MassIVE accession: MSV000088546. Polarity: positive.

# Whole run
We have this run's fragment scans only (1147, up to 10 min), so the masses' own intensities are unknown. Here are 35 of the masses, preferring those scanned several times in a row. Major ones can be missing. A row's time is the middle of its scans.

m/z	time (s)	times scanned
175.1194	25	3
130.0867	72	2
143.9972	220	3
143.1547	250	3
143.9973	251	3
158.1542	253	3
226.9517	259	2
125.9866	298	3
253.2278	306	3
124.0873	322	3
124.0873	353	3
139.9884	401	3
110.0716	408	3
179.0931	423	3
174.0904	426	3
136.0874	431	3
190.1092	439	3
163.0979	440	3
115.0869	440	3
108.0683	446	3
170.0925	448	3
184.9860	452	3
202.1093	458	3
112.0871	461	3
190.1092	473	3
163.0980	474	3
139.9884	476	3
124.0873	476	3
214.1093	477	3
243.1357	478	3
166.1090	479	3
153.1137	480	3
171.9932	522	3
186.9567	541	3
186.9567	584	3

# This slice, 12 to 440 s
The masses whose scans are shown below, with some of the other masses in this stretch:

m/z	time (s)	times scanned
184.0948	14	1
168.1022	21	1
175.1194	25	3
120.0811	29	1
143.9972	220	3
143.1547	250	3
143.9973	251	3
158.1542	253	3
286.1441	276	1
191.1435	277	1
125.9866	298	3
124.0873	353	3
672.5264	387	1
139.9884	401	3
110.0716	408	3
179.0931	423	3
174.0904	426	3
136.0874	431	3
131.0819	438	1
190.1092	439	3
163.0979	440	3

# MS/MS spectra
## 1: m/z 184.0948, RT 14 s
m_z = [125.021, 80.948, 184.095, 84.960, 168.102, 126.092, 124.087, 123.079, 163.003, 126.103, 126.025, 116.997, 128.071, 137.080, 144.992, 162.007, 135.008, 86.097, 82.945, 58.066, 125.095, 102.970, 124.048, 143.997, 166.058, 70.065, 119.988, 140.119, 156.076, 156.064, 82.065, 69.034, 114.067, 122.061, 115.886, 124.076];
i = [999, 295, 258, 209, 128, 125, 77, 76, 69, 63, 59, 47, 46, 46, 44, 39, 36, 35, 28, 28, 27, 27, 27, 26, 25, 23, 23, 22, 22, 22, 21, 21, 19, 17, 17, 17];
Ion formula C7H15NNaO3+; adduct and structure open. Another ion of the same compound would help confirm this.
Fragment ions:
125.021: C4H6NaO3+ loss of C3H9N
126.092: C7H12NO+
128.071: C6H10NO2+
184.095: C7H15NNaO3+ (precursor)

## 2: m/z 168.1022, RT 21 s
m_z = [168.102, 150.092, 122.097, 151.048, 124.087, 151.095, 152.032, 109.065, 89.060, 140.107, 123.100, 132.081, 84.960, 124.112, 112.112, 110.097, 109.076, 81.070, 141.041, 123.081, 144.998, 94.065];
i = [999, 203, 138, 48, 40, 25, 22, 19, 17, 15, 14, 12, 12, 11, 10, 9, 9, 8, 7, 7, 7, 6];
Ion formula C9H14NO2+; adduct and structure open.
Fragment ions:
109.065: C7H9O+ loss of C2H5NO
110.097: C7H12N+ loss of C2H2O2
112.112: C7H14N+ loss of C2O2
122.097: C8H12N+ loss of CH2O2
124.112: C8H14N+ loss of CO2
132.081: C9H10N+ loss of 2 H2O
140.107: C8H14NO+ loss of CO
150.092: C9H12NO+ loss of H2O
168.102: C9H14NO2+ (precursor)

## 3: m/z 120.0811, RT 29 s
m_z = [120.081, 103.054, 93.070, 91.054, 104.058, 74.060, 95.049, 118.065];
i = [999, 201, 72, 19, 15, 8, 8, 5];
Ion formula C8H10N+; adduct and structure open.
Fragment ions:
91.054: C7H7+ loss of CH3N
93.070: C7H9+ loss of HCN
103.054: C8H7+ loss of NH3
120.081: C8H10N+ (precursor)

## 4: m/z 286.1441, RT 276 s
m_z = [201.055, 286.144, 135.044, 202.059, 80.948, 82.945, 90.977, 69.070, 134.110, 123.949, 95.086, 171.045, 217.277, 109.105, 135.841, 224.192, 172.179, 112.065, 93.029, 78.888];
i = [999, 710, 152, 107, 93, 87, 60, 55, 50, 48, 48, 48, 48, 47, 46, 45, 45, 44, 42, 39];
Ion formula C17H20NO3+; adduct and structure open.
Fragment ions:
69.070: C5H9+
95.086: C7H11+
135.044: C8H7O2+
171.045: C11H7O2+
201.055: C12H9O3+ loss of C5H11N
286.144: C17H20NO3+ (precursor)

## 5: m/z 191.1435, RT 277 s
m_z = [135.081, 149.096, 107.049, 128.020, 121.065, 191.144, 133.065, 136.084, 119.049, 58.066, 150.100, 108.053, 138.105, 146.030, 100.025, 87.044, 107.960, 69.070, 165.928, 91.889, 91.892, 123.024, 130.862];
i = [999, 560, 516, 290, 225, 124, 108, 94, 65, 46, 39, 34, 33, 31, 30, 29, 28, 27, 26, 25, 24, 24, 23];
Ion formula C13H19O+; adduct and structure open.
Fragment ions:
107.049: C7H7O+ loss of C6H12
119.049: C8H7O+ loss of C5H12
121.065: C8H9O+ loss of C5H10
133.065: C9H9O+ loss of C4H10
135.081: C9H11O+ loss of C4H8
149.096: C10H13O+ loss of C3H6
191.144: C13H19O+ (precursor)

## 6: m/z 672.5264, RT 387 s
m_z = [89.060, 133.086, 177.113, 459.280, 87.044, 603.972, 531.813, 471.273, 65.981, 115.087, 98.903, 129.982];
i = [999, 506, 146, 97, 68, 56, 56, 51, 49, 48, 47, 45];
Ion C34H74NO11+, likely [M+NH4]+ of C34H70O11; structure open.
Fragment ions:
87.044: C4H7O2+
89.060: C4H9O2+
133.086: C6H13O3+
177.113: C8H17O4+
459.280: C20H43O11+
Chance of each structure for C34H70O11 [M+NH4]+:
CCCCCCCCCCCCCCOCCOCCOCCOCCOCCOCCOCCOCCOCCOCCO, p=0.28
CCCCCCCCCCCCC(C)OCCOCCOCCOCCOCCOCCOCCOCCOCCOCCO (in silico), p=0.05
not listed, p=0.67

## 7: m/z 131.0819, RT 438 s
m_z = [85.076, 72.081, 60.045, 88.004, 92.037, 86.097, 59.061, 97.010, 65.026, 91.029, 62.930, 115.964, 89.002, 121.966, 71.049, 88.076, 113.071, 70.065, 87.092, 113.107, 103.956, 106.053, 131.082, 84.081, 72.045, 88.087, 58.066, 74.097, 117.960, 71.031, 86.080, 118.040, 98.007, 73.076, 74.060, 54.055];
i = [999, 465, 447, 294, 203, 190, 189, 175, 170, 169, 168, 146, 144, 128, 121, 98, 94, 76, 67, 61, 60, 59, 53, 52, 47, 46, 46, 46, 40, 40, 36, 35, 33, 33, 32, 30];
Ion C5H11N2O2+, likely [M+H]+ of C5H10N2O2; structure open.
Fragment ions:
58.066: C3H8N+ loss of C2H3NO2
59.061: C2H7N2+ loss of C3H4O2
60.045: C2H6NO+ loss of C3H5NO
65.026: C4H3N+•
70.065: C4H8N+ loss of CH3NO2
71.049: C4H7O+ loss of CH4N2O
72.045: C3H6NO+ loss of C2H5NO
72.081: C4H10N+ loss of CHNO2
85.076: C4H9N2+ loss of CH2O2
87.092: C4H11N2+ loss of CO2
88.076: C4H10NO+ loss of HNCO
113.071: C5H9N2O+ loss of H2O
131.082: C5H11N2O2+ (precursor)

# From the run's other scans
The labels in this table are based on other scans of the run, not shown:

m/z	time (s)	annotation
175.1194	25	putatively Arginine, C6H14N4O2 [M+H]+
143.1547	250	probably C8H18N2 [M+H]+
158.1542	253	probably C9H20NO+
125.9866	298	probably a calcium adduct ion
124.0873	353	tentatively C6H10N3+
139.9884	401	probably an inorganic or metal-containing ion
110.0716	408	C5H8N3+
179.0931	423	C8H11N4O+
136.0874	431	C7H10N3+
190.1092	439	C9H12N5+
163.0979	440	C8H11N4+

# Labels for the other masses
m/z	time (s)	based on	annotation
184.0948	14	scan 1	probably C7H15NNaO3+
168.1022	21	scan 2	C9H14NO2+
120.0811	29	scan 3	C8H10N+
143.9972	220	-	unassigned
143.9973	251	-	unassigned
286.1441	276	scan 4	C17H20NO3+
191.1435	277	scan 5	C13H19O+
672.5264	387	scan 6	probably C34H70O11 [M+NH4]+, in a PEG-type series, so probably a contaminant
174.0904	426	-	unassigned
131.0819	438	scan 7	probably C5H10N2O2 [M+H]+